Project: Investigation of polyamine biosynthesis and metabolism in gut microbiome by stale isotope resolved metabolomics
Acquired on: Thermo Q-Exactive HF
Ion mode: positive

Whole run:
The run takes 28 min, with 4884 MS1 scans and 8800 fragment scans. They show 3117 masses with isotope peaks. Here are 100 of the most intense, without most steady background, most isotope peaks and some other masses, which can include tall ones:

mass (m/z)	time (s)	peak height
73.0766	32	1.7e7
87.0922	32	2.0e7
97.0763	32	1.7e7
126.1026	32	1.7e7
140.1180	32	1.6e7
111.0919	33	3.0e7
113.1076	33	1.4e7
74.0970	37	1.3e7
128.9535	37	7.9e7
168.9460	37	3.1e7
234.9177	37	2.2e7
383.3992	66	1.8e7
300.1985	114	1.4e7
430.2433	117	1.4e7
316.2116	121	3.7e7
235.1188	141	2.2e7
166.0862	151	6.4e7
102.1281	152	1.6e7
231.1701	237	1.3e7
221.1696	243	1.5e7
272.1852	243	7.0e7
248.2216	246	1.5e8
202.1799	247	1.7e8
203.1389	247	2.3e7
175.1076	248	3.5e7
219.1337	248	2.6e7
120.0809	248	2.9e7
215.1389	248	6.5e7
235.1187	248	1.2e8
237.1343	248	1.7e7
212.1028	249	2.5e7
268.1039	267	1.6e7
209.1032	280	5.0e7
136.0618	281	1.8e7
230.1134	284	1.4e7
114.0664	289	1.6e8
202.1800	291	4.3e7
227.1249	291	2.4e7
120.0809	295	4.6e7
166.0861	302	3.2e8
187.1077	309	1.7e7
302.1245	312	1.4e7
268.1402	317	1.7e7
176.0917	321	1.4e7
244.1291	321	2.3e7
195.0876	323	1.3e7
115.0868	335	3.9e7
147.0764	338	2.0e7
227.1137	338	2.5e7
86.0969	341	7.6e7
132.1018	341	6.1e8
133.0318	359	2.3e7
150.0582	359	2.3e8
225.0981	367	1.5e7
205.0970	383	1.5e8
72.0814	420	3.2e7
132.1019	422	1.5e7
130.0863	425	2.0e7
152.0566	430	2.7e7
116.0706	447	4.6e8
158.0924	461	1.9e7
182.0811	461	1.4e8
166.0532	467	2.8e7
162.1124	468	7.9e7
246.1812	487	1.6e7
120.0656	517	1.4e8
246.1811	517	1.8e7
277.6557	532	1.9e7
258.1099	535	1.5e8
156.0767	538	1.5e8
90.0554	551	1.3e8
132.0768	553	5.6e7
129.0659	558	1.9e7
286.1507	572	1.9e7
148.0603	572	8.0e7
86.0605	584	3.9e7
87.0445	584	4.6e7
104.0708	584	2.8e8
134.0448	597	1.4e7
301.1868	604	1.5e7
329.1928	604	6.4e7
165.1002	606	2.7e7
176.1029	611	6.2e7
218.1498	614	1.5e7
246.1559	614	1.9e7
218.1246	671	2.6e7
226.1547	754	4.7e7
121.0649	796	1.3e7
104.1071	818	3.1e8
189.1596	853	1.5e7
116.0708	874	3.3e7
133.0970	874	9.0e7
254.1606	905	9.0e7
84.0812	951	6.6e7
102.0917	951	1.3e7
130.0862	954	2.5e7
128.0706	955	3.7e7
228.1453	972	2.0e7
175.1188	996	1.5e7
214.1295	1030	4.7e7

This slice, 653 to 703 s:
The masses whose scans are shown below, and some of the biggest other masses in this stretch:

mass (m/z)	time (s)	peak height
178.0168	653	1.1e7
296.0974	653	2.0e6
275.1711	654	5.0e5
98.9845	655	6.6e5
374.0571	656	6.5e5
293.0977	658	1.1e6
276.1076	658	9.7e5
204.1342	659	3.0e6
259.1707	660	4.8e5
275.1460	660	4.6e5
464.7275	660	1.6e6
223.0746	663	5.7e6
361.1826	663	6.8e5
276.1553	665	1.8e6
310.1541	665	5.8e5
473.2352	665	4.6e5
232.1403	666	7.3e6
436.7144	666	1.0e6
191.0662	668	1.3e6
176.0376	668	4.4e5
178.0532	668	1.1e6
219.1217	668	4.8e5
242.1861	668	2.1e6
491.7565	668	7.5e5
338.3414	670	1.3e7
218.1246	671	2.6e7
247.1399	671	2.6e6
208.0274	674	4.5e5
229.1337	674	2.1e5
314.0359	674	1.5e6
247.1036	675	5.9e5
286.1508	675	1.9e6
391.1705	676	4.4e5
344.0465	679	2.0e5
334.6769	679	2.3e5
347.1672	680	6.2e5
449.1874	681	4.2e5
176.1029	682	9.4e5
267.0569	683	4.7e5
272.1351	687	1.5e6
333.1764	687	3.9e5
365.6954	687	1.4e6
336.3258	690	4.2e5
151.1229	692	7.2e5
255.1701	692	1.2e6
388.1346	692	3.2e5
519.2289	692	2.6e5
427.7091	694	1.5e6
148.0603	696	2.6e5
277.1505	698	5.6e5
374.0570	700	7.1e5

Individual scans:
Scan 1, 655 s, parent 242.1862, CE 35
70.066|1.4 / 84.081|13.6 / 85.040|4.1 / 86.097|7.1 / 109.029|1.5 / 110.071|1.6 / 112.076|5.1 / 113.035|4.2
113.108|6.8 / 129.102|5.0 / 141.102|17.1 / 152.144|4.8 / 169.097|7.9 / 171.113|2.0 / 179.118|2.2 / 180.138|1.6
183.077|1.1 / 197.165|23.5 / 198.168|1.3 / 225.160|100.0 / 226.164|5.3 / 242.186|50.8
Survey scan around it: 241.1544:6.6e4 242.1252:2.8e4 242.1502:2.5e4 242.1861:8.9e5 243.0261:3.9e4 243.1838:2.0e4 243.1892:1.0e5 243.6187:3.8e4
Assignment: Likely formula C12H23N3O2 ([M+H]+, ion C12H24N3O2+). Estimated probability 0.74.
Peak formulas, by exact mass: m/z 242.186 C12H24N3O2+ (precursor); m/z 225.160 C12H21N2O2+ (NH3 lost); m/z 197.165 C11H21N2O+ (CH3NO lost); m/z 169.097 C8H13N2O2+ (C4H11N lost); m/z 152.144 C10H18N+ (C2H6N2O2 lost); m/z 141.102 C7H13N2O+; m/z 129.102 C6H13N2O+; m/z 113.108 C6H13N2+; m/z 113.035 C4H5N2O2+; m/z 112.076 C6H10NO+; m/z 86.097 C5H12N+; m/z 85.040 C3H5N2O+; m/z 84.081 C5H10N+
Chance of each structure for C12H23N3O2 [M+H]+: 3-(4-aminobutyl)-6-(2-methylpropyl)piperazine-2,5-dione, CC(C)CC1NC(=O)C(CCCCN)NC1=O 0.40; 3-(4-aminobutyl)-6-[(2S)-butan-2-yl]piperazine-2,5-dione, CCC(C)C1NC(=O)C(CCCCN)NC1=O (in silico) 0.10; not listed 0.50

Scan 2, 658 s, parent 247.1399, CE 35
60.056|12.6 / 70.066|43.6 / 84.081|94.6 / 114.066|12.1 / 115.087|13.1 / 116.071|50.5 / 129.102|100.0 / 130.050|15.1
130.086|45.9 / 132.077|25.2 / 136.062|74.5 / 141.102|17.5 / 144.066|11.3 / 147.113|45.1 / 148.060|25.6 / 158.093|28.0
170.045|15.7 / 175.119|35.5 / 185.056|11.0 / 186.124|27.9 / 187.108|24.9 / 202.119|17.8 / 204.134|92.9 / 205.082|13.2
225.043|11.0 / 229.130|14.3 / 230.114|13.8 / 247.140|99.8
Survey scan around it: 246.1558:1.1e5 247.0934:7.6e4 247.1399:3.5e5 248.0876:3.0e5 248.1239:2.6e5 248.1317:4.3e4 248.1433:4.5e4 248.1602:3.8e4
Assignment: Likely formula C9H18N4O4 ([M+H]+, ion C9H19N4O4+). Estimated probability 0.94. Likely class: Carboxylic acids and derivatives.
Peak formulas, by exact mass: m/z 247.140 C9H19N4O4+ (precursor); m/z 230.114 C9H16N3O4+ (NH3 lost); m/z 229.130 C9H17N4O3+ (H2O lost); m/z 204.134 C8H18N3O3+ (HNCO lost); m/z 202.119 C8H16N3O3+ (CH3NO lost); m/z 187.108 C8H15N2O3+ (CH4N2O lost); m/z 186.124 C8H16N3O2+ (CH3NO2 lost); m/z 175.119 C6H15N4O2+ (C3H4O2 lost); m/z 158.093 C6H12N3O2+ (C3H7NO2 lost); m/z 148.060 C5H10NO4+ (C4H9N3 lost); m/z 147.113 C6H15N2O2+; m/z 144.066 C6H10NO3+; m/z 141.102 C7H13N2O+; m/z 132.077 C4H10N3O2+; m/z 130.086 C6H12NO2+; m/z 130.050 C5H8NO3+; m/z 129.102 C6H13N2O+; m/z 116.071 C5H10NO2+; m/z 115.087 C5H11N2O+; m/z 114.066 C4H8N3O+; m/z 84.081 C5H10N+; m/z 70.066 C4H8N+

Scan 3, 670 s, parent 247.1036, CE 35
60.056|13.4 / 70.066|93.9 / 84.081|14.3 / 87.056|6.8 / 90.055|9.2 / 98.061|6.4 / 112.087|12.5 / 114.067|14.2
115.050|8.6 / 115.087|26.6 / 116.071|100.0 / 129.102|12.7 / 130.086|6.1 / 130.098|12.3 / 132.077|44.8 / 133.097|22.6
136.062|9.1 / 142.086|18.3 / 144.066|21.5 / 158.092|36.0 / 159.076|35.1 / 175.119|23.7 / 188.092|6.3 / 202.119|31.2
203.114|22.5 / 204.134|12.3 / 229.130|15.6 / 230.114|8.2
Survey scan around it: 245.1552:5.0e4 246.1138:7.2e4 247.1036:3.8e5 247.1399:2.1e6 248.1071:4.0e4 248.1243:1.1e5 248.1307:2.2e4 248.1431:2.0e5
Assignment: Likely formula C8H14N4O5 ([M+H]+, ion C8H15N4O5+). Estimated probability 0.92.
Peak formulas, by exact mass: m/z 203.114 C7H15N4O3+ (CO2 lost); m/z 175.119 C6H15N4O2+ (C2O3 lost); m/z 159.076 C6H11N2O3+ (C2H4N2O2 lost); m/z 158.092 C6H12N3O2+ (C2H3NO3 lost); m/z 144.066 C6H10NO3+; m/z 142.086 C7H12NO2+; m/z 136.062 C4H10NO4+; m/z 133.097 C5H13N2O2+; m/z 132.077 C4H10N3O2+; m/z 130.098 C5H12N3O+; m/z 130.086 C6H12NO2+; m/z 129.102 C6H13N2O+; m/z 116.071 C5H10NO2+; m/z 115.087 C5H11N2O+; m/z 115.050 C4H7N2O2+; m/z 114.067 C4H8N3O+; m/z 112.087 C5H10N3+; m/z 98.061 C5H8NO+; m/z 90.055 C3H8NO2+; m/z 87.056 C3H7N2O+; m/z 84.081 C5H10N+; m/z 70.066 C4H8N+

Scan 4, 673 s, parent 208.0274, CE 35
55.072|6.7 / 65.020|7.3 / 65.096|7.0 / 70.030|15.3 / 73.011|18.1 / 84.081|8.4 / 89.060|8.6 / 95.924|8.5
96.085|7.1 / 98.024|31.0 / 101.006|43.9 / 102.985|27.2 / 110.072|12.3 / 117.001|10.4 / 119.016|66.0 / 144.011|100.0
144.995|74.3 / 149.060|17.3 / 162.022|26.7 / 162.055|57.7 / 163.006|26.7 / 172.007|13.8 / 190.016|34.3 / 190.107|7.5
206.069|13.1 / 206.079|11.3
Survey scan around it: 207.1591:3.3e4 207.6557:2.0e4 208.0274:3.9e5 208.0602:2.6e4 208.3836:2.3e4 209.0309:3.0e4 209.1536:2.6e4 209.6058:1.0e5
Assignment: Ion formula C6H10NO5S+; adduct and structure open. Estimated probability 0.95.
Peak formulas, by exact mass: m/z 190.016 C6H8NO4S+ (H2O lost); m/z 172.007 C6H6NO3S+ (2 H2O lost); m/z 163.006 C5H7O4S+ (CH3NO lost); m/z 162.022 C5H8NO3S+ (CH2O2 lost); m/z 144.995 C5H5O3S+ (CH5NO2 lost); m/z 144.011 C5H6NO2S+ (CH2O2 + H2O lost); m/z 119.016 C4H7O2S+ (C2H3NO3 lost); m/z 117.001 C4H5O2S+ (C2H5NO3 lost); m/z 102.985 C3H3O2S+; m/z 101.006 C4H5OS+; m/z 98.024 C4H4NO2+; m/z 89.060 C4H9O2+; m/z 84.081 C5H10N+; m/z 73.011 C3H5S+; m/z 70.030 C3H4NO+

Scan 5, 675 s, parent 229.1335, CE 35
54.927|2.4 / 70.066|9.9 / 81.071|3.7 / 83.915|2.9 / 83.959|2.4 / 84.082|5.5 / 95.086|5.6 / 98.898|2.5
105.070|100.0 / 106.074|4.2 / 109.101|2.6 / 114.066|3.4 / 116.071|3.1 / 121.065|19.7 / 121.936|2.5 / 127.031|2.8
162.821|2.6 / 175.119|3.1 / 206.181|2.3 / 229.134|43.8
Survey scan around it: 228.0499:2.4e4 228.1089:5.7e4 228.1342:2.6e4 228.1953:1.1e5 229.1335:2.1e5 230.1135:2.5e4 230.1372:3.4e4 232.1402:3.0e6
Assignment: Ion formula C14H17N2O+; adduct and structure open. Estimated probability 0.94.
Peak formulas, by exact mass: m/z 229.134 C14H17N2O+ (precursor); m/z 121.065 C8H9O+; m/z 105.070 C8H9+; m/z 95.086 C7H11+; m/z 84.082 C5H10N+; m/z 70.066 C4H8N+

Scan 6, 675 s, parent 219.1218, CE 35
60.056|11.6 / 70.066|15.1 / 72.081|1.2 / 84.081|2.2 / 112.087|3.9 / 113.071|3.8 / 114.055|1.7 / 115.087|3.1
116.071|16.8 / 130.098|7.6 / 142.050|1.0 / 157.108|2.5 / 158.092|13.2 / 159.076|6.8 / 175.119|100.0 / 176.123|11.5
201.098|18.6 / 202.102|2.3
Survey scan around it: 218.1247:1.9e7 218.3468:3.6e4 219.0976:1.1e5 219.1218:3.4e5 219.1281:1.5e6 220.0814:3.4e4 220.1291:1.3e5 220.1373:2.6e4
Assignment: Fragments with one fitting formula: 159.076 C6H11N2O3+, 158.092 C6H12N3O2+, 130.098 C5H12N3O+, 70.066 C4H8N+. No confident formula. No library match. The spectrum may be mixed.

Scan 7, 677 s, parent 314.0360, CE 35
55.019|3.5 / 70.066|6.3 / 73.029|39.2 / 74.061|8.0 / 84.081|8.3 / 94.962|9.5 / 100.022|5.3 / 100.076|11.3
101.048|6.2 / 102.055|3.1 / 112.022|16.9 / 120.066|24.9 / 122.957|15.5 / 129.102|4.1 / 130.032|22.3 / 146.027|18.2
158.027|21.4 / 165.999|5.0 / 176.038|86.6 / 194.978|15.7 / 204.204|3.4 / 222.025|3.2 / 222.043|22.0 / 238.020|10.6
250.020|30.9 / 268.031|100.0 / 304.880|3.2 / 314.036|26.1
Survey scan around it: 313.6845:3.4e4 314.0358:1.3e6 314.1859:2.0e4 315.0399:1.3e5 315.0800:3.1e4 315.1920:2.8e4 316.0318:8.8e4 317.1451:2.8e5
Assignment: Likely formula C9H15NO7S2 ([M+H]+, ion C9H16NO7S2+). Estimated probability 0.94. Likely class: Carboxylic acids and derivatives.
Peak formulas, by exact mass: m/z 314.036 C9H16NO7S2+ (precursor); m/z 268.031 C8H14NO5S2+ (CH2O2 lost); m/z 250.020 C8H12NO4S2+ (CH2O2 + H2O lost); m/z 238.020 C7H12NO4S2+ (C2H4O3 lost); m/z 222.043 C7H12NO5S+ (C2H4O2S lost); m/z 194.978 C5H7O4S2+; m/z 176.038 C6H10NO3S+; m/z 158.027 C6H8NO2S+; m/z 146.027 C5H8NO2S+; m/z 130.032 C5H8NOS+; m/z 122.957 C2H3O2S2+; m/z 120.066 C4H10NO3+; m/z 112.022 C5H6NS+; m/z 100.076 C5H10NO+; m/z 100.022 C4H6NS+; m/z 94.962 CH3OS2+; m/z 84.081 C5H10N+; m/z 74.061 C3H8NO+; m/z 73.029 C3H5O2+; m/z 70.066 C4H8N+
Chance of each structure for C9H15NO7S2 [M+H]+: CC(O)C(NC(CSSCC(=O)O)C(=O)O)C(=O)O (in silico) 0.09; O=C(O)CSSCC(NC(CCO)C(=O)O)C(=O)O (in silico) 0.05; not listed 0.86

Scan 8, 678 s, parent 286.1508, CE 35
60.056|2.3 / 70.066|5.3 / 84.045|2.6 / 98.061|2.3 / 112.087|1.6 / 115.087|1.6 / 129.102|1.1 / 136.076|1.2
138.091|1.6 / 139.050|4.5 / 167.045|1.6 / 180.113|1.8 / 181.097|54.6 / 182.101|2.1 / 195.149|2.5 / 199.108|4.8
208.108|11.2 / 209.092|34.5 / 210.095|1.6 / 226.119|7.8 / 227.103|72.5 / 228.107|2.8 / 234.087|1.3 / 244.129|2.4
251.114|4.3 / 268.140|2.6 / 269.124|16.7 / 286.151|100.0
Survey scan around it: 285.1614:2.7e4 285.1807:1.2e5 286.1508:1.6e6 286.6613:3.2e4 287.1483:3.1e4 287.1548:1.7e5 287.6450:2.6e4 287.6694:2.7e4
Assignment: Likely formula C11H19N5O4 ([M+H]+, ion C11H20N5O4+). Estimated probability 0.98. Likely class: Carboxylic acids and derivatives.
Peak formulas, by exact mass: m/z 286.151 C11H20N5O4+ (precursor); m/z 269.124 C11H17N4O4+ (NH3 lost); m/z 251.114 C11H15N4O3+ (H2O + NH3 lost); m/z 227.103 C10H15N2O4+ (CH5N3 lost); m/z 226.119 C10H16N3O3+ (CH4N2O lost); m/z 209.092 C10H13N2O3+ (CH7N3O lost); m/z 208.108 C10H14N3O2+ (CH6N2O2 lost); m/z 199.108 C9H15N2O3+ (C2H5N3O lost); m/z 181.097 C9H13N2O2+; m/z 139.050 C6H7N2O2+; m/z 70.066 C4H8N+
Chance of each structure for C11H19N5O4 [M+H]+: cyclo(L-arginyl-glutamyl), N=C(N)NCCCC1NC(=O)C(CCC(=O)O)NC1=O 0.50; NC(N)=NCCCC(NC(=O)C1CCC(=O)N1)C(=O)O 0.03; not listed 0.47

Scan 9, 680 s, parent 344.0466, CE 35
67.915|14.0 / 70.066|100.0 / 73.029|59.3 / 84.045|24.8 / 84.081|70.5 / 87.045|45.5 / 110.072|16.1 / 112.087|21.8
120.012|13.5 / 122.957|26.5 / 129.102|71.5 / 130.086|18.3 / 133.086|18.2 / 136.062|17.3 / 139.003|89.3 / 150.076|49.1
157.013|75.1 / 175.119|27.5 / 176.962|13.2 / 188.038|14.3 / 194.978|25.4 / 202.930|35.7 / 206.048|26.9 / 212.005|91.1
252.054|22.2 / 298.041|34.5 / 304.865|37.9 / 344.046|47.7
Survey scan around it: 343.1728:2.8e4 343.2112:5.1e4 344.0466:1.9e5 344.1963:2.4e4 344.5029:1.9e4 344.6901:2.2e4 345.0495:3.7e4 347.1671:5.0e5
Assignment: Precursor loses CH2O2 to 298.041, C5H8O4 to 212.005. Fragments with one fitting formula: 136.062 C5H6N5+, 133.086 C6H13O3+, 130.086 C6H12NO2+, 129.102 C6H13N2O+, 112.087 C5H10N3+, 110.072 C5H8N3+, 87.045 C4H7O2+, 84.081 C5H10N+, 84.045 C4H6NO+, 73.029 C3H5O2+, 70.066 C4H8N+. Formula candidates: C10H18NO8S2+ 0.28. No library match.

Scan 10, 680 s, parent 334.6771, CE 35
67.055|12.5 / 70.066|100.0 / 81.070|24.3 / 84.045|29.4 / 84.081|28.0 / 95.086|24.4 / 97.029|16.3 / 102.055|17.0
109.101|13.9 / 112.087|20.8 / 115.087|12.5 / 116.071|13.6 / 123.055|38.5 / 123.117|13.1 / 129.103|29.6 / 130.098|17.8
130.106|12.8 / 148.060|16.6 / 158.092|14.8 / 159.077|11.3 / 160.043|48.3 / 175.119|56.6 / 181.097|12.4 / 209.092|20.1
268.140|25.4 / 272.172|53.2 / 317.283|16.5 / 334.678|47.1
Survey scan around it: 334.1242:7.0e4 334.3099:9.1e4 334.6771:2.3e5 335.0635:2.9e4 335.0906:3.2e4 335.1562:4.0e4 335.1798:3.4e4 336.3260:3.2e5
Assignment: Fragments with one fitting formula: 130.098 C5H12N3O+, 129.103 C6H13N2O+, 123.117 C9H15+, 123.055 C6H7N2O+, 116.071 C5H10NO2+, 115.087 C5H11N2O+, 112.087 C5H10N3+, 109.101 C8H13+, 102.055 C4H8NO2+, 97.029 C5H5O2+, 95.086 C7H11+, 84.081 C5H10N+, 84.045 C4H6NO+, 81.070 C6H9+. No confident formula. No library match. The spectrum may be mixed.

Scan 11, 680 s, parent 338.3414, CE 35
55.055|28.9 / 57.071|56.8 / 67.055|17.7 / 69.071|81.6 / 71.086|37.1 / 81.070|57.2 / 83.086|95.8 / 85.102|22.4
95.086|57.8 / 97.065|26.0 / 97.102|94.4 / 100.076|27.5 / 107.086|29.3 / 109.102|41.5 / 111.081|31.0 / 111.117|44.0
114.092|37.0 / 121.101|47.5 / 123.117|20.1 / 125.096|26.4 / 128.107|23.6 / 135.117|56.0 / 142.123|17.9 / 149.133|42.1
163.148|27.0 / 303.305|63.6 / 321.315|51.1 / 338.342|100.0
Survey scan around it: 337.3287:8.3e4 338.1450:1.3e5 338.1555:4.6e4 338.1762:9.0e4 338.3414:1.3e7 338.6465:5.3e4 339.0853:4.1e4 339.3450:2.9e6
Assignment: [M+H]+ of FA 22:1 amide, C22H43NO; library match, given at the level the spectrum supports. Belongs to fatty acid amide.
Peak formulas, by exact mass: m/z 338.342 C22H44NO+ (precursor); m/z 321.315 C22H41O+ (NH3 lost); m/z 303.305 C22H39+ (H2O + NH3 lost); m/z 163.148 C12H19+; m/z 149.133 C11H17+; m/z 142.123 C8H16NO+; m/z 135.117 C10H15+; m/z 128.107 C7H14NO+; m/z 125.096 C8H13O+; m/z 123.117 C9H15+; m/z 121.101 C9H13+; m/z 114.092 C6H12NO+; m/z 111.117 C8H15+; m/z 111.081 C7H11O+; m/z 109.102 C8H13+; m/z 107.086 C8H11+; m/z 100.076 C5H10NO+; m/z 97.102 C7H13+; m/z 97.065 C6H9O+; m/z 95.086 C7H11+; m/z 85.102 C6H13+; m/z 83.086 C6H11+; m/z 81.070 C6H9+; m/z 71.086 C5H11+; m/z 69.071 C5H9+; m/z 67.055 C5H7+; m/z 57.071 C4H9+; m/z 55.055 C4H7+

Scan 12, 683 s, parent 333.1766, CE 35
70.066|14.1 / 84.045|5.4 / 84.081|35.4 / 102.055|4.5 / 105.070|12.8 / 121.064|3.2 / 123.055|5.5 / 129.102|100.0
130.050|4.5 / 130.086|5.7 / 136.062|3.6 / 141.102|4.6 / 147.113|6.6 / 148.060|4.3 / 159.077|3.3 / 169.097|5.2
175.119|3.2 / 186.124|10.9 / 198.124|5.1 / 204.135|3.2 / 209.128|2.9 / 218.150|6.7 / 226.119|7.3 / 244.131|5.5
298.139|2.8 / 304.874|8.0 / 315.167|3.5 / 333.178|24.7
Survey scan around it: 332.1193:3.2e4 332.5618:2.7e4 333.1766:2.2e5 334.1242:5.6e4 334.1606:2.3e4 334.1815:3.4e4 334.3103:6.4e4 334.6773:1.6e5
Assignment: Likely formula C13H24N4O6 ([M+H]+, ion C13H25N4O6+). Estimated probability 0.98.
Peak formulas, by exact mass: m/z 333.178 C13H25N4O6+ (precursor); m/z 244.131 C10H18N3O4+ (C3H7NO2 lost); m/z 226.119 C10H16N3O3+; m/z 218.150 C9H20N3O3+; m/z 198.124 C9H16N3O2+; m/z 186.124 C8H16N3O2+; m/z 169.097 C8H13N2O2+; m/z 148.060 C5H10NO4+; m/z 147.113 C6H15N2O2+; m/z 141.102 C7H13N2O+; m/z 130.086 C6H12NO2+; m/z 130.050 C5H8NO3+; m/z 129.102 C6H13N2O+; m/z 123.055 C6H7N2O+; m/z 105.070 C8H9+; m/z 102.055 C4H8NO2+; m/z 84.081 C5H10N+; m/z 84.045 C4H6NO+; m/z 70.066 C4H8N+

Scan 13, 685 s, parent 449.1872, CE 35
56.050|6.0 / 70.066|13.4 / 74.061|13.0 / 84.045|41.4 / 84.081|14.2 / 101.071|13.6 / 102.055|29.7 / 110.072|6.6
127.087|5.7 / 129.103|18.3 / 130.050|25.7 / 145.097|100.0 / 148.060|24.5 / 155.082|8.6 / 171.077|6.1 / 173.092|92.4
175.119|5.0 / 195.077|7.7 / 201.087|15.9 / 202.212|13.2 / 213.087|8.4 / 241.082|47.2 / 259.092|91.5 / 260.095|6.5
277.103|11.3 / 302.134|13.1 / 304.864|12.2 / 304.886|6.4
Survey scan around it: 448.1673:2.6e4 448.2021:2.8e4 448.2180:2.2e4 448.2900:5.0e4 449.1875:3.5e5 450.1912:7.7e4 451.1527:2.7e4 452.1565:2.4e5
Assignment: Likely formula C17H28N4O10 ([M+H]+, ion C17H29N4O10+). Estimated probability 0.98.
Peak formulas, by exact mass: m/z 259.092 C10H15N2O6+; m/z 241.082 C10H13N2O5+; m/z 213.087 C9H13N2O4+; m/z 201.087 C8H13N2O4+; m/z 195.077 C9H11N2O3+; m/z 175.119 C6H15N4O2+; m/z 173.092 C7H13N2O3+; m/z 171.077 C7H11N2O3+; m/z 155.082 C7H11N2O2+; m/z 148.060 C5H10NO4+; m/z 145.097 C6H13N2O2+; m/z 130.050 C5H8NO3+; m/z 129.103 C6H13N2O+; m/z 127.087 C6H11N2O+; m/z 110.072 C5H8N3+; m/z 102.055 C4H8NO2+; m/z 101.071 C4H9N2O+; m/z 84.081 C5H10N+; m/z 84.045 C4H6NO+; m/z 74.061 C3H8NO+; m/z 70.066 C4H8N+; m/z 56.050 C3H6N+
Chance of each structure for C17H28N4O10 [M+H]+: CC(NC(=O)C(N)C(C)O)C(=O)NC(CCC(=O)O)C(=O)NC(CCC(=O)O)C(=O)O (in silico) 0.11; not listed 0.89

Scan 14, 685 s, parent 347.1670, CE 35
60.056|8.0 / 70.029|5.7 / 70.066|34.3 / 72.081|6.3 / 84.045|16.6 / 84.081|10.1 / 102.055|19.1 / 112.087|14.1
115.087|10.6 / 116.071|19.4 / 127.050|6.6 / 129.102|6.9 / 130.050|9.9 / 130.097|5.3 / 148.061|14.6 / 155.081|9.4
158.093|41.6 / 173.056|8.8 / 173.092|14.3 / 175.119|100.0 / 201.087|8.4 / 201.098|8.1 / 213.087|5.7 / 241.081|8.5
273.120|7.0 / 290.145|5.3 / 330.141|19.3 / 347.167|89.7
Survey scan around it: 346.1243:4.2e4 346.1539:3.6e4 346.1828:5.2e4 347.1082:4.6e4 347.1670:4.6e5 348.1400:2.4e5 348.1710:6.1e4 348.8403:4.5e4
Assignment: Likely formula C12H22N6O6 ([M+H]+, ion C12H23N6O6+). Estimated probability 0.99.
Peak formulas, by exact mass: m/z 347.167 C12H23N6O6+ (precursor); m/z 330.141 C12H20N5O6+ (NH3 lost); m/z 273.120 C10H17N4O5+ (C2H6N2O lost); m/z 213.087 C9H13N2O4+; m/z 201.098 C7H13N4O3+; m/z 201.087 C8H13N2O4+; m/z 175.119 C6H15N4O2+; m/z 173.092 C7H13N2O3+; m/z 173.056 C6H9N2O4+; m/z 158.093 C6H12N3O2+; m/z 155.081 C7H11N2O2+; m/z 148.061 C5H10NO4+; m/z 130.097 C5H12N3O+; m/z 130.050 C5H8NO3+; m/z 129.102 C6H13N2O+; m/z 127.050 C5H7N2O2+; m/z 116.071 C5H10NO2+; m/z 115.087 C5H11N2O+; m/z 112.087 C5H10N3+; m/z 102.055 C4H8NO2+; m/z 84.081 C5H10N+; m/z 84.045 C4H6NO+; m/z 72.081 C4H10N+; m/z 70.066 C4H8N+; m/z 70.029 C3H4NO+

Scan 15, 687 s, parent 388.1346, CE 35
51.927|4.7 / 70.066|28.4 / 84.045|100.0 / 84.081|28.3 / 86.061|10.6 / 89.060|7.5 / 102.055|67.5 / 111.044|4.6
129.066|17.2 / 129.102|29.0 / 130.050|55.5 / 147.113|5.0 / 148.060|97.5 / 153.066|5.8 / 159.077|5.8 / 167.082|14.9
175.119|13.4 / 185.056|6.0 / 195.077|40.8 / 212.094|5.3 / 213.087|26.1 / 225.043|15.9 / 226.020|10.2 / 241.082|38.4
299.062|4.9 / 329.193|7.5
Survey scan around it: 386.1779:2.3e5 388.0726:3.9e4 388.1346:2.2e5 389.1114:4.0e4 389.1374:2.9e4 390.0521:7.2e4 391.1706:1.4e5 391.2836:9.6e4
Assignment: Likely formula C15H21N3O9 ([M+H]+, ion C15H22N3O9+). Estimated probability 0.90.
Peak formulas, by exact mass: m/z 241.082 C10H13N2O5+; m/z 226.020 C5H8NO9+; m/z 225.043 C13H7NO3+•; m/z 213.087 C9H13N2O4+; m/z 195.077 C9H11N2O3+; m/z 185.056 C7H9N2O4+; m/z 167.082 C8H11N2O2+; m/z 159.077 C6H11N2O3+; m/z 153.066 C7H9N2O2+; m/z 148.060 C5H10NO4+; m/z 147.113 C6H15N2O2+; m/z 130.050 C5H8NO3+; m/z 129.102 C6H13N2O+; m/z 129.066 C5H9N2O2+; m/z 111.044 C6H7O2+; m/z 102.055 C4H8NO2+; m/z 89.060 C4H9O2+; m/z 86.061 C4H8NO+; m/z 84.081 C5H10N+; m/z 84.045 C4H6NO+; m/z 70.066 C4H8N+
Chance of each structure: O=C(O)CCC(NC(=O)C(CCC(=O)O)NC(=O)C1CCC(=O)N1)C(=O)O as [M+H]+ (in silico) 0.15; H-Glu-Glu-Glu-OH, NC(CCC(=O)O)C(=O)NC(CCC(=O)O)C(=O)NC(CCC(=O)O)C(=O)O as [M+H-H2O]+ 0.11; not listed 0.74

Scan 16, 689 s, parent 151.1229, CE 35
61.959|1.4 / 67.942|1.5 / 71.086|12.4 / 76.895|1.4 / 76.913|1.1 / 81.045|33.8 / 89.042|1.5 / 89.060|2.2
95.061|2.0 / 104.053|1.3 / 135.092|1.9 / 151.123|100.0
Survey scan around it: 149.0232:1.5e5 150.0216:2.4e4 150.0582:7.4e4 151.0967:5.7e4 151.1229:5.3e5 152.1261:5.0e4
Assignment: Ion formula C9H15N2+; adduct and structure open. Estimated probability 1.00.
Peak formulas, by exact mass: m/z 151.123 C9H15N2+ (precursor); m/z 135.092 C8H11N2+ (CH4 lost); m/z 95.061 C5H7N2+ (C4H8 lost); m/z 81.045 C4H5N2+ (C5H10 lost); m/z 71.086 C5H11+ (C4H4N2 lost)

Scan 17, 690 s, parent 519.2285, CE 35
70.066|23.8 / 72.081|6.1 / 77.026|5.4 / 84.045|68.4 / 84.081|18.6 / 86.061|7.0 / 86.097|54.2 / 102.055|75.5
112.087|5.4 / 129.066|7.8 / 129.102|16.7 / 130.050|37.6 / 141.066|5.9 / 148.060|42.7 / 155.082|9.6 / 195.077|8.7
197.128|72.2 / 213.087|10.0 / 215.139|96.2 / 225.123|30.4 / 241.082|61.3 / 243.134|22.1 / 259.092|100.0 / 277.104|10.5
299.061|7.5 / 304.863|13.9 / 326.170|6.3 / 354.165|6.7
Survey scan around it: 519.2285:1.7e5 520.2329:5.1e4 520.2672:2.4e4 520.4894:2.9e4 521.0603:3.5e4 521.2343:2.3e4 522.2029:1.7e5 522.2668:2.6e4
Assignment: Likely formula C21H34N4O11 ([M+H]+, ion C21H35N4O11+). Estimated probability 0.97. Likely class: Polypeptides.
Peak formulas, by exact mass: m/z 299.061 C9H15O11+; m/z 277.104 C10H17N2O7+; m/z 259.092 C10H15N2O6+; m/z 243.134 C11H19N2O4+; m/z 241.082 C10H13N2O5+; m/z 225.123 C11H17N2O3+; m/z 215.139 C10H19N2O3+; m/z 213.087 C9H13N2O4+; m/z 197.128 C10H17N2O2+; m/z 195.077 C9H11N2O3+; m/z 155.082 C7H11N2O2+; m/z 148.060 C5H10NO4+; m/z 141.066 C6H9N2O2+; m/z 130.050 C5H8NO3+; m/z 129.102 C6H13N2O+; m/z 129.066 C5H9N2O2+; m/z 112.087 C5H10N3+; m/z 102.055 C4H8NO2+; m/z 86.097 C5H12N+; m/z 86.061 C4H8NO+; m/z 84.081 C5H10N+; m/z 84.045 C4H6NO+; m/z 72.081 C4H10N+; m/z 70.066 C4H8N+
Chance of each structure for C21H34N4O11 [M+H]+: CC(C)CC(NC(=O)C(N)CCC(=O)O)C(=O)NC(CCC(=O)O)C(=O)NC(CCC(=O)O)C(=O)O (in silico) 0.15; not listed 0.85

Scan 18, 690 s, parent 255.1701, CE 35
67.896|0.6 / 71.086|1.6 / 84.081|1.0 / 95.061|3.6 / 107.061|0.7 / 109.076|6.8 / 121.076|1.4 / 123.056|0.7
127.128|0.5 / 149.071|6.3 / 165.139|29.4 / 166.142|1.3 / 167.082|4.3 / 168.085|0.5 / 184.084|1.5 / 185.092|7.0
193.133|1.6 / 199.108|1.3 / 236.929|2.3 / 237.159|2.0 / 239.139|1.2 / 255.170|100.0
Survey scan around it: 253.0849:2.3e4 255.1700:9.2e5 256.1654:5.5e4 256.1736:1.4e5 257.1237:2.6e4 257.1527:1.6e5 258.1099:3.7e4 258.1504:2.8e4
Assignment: Tentative composition C13H23N2O3+. Estimated probability 0.78.
Peak formulas, by exact mass: m/z 255.170 C13H23N2O3+ (precursor); m/z 239.139 C12H19N2O3+ (CH4 lost); m/z 237.159 C13H21N2O2+ (H2O lost); m/z 199.108 C9H15N2O3+ (C4H8 lost); m/z 193.133 C11H17N2O+ (C2H6O2 lost); m/z 185.092 C8H13N2O3+ (C5H10 lost); m/z 167.082 C8H11N2O2+ (C5H12O lost); m/z 165.139 C10H17N2+ (C3H6O3 lost); m/z 121.076 C7H9N2+; m/z 109.076 C6H9N2+; m/z 95.061 C5H7N2+; m/z 71.086 C5H11+

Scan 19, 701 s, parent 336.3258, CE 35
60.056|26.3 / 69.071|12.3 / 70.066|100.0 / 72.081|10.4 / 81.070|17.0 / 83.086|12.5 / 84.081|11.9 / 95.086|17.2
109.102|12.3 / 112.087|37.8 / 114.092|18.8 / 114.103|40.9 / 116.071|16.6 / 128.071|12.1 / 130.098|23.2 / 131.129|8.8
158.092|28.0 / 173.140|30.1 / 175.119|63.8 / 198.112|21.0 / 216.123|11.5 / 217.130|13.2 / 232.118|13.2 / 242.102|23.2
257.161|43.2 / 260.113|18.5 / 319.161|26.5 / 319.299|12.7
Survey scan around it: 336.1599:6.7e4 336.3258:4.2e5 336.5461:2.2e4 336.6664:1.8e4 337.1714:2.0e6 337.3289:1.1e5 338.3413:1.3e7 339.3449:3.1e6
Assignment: Ion formula C22H42NO+; adduct and structure open. This scan alone may not settle the call. Much of the strong signal is not assigned to this ion.

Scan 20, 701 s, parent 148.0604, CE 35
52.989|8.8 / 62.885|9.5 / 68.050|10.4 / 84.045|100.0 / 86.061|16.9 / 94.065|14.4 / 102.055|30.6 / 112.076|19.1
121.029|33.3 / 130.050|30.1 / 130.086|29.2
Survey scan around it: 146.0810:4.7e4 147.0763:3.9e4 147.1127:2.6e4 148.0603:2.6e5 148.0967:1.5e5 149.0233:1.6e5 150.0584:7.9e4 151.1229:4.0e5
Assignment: Likely formula C5H9NO4 ([M+H]+, ion C5H10NO4+). Estimated probability 0.81. Likely class: Carboxylic acids and derivatives. This scan alone may not settle the call.
Peak formulas, by exact mass: m/z 130.050 C5H8NO3+ (H2O lost); m/z 102.055 C4H8NO2+ (CH2O2 lost); m/z 86.061 C4H8NO+ (CH2O3 lost); m/z 84.045 C4H6NO+ (CH2O2 + H2O lost); m/z 68.050 C4H6N+ (CH4O4 lost)
Chance of each structure for C5H9NO4 [M+H]+: glutamic acid, NC(CCC(=O)O)C(=O)O 0.39; threo-beta-Methylaspartic acid, CC(C(=O)O)C(N)C(=O)O 0.18; 4-Hydroxyglutamate semialdehyde, NC(CC(O)C=O)C(=O)O 0.05; not listed 0.38

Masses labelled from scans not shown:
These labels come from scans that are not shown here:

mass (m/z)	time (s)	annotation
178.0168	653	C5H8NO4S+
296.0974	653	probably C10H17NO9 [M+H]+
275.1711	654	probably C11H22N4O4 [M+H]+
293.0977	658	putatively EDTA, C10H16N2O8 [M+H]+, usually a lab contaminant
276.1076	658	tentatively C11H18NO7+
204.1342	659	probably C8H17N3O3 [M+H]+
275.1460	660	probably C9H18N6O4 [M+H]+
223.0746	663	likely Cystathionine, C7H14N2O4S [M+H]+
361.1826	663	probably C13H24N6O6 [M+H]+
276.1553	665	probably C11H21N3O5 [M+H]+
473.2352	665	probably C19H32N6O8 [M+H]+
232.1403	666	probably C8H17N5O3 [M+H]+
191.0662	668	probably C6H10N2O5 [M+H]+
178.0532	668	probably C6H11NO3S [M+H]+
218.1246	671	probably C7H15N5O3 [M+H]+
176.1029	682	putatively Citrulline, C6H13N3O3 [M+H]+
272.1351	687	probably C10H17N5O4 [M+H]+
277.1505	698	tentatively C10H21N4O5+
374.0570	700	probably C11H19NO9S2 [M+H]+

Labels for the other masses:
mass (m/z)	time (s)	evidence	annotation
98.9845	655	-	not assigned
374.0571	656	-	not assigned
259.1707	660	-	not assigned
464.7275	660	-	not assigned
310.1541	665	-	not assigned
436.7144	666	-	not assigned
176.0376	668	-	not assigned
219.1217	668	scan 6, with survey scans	probably an isotope peak of 218.1246
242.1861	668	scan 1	probably C12H23N3O2 [M+H]+
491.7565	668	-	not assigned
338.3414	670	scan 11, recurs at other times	putatively FA 22:1 amide, C22H43NO [M+H]+, usually a lab contaminant (perhaps background, or a peak's tail)
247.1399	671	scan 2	probably C9H18N4O4 [M+H]+
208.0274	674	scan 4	C6H10NO5S+
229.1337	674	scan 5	C14H17N2O+
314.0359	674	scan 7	probably C9H15NO7S2 [M+H]+
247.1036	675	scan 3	probably C8H14N4O5 [M+H]+
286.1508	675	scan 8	probably C11H19N5O4 [M+H]+
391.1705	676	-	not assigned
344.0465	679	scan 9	not assigned
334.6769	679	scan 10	not assigned
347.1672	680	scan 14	probably C12H22N6O6 [M+H]+
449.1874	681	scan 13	probably C17H28N4O10 [M+H]+
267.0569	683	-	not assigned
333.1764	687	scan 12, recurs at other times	probably C13H24N4O6 [M+H]+ (perhaps background, or a peak's tail)
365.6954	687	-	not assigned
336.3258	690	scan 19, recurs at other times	probably C22H42NO+ (the spectrum may be mixed) (perhaps background, or a peak's tail)
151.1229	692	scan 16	C9H15N2+
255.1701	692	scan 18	tentatively C13H23N2O3+
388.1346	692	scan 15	probably C15H21N3O9 [M+H]+
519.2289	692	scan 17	probably C21H34N4O11 [M+H]+
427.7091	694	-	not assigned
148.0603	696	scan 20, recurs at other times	probably C5H9NO4 [M+H]+ (perhaps background, or a peak's tail)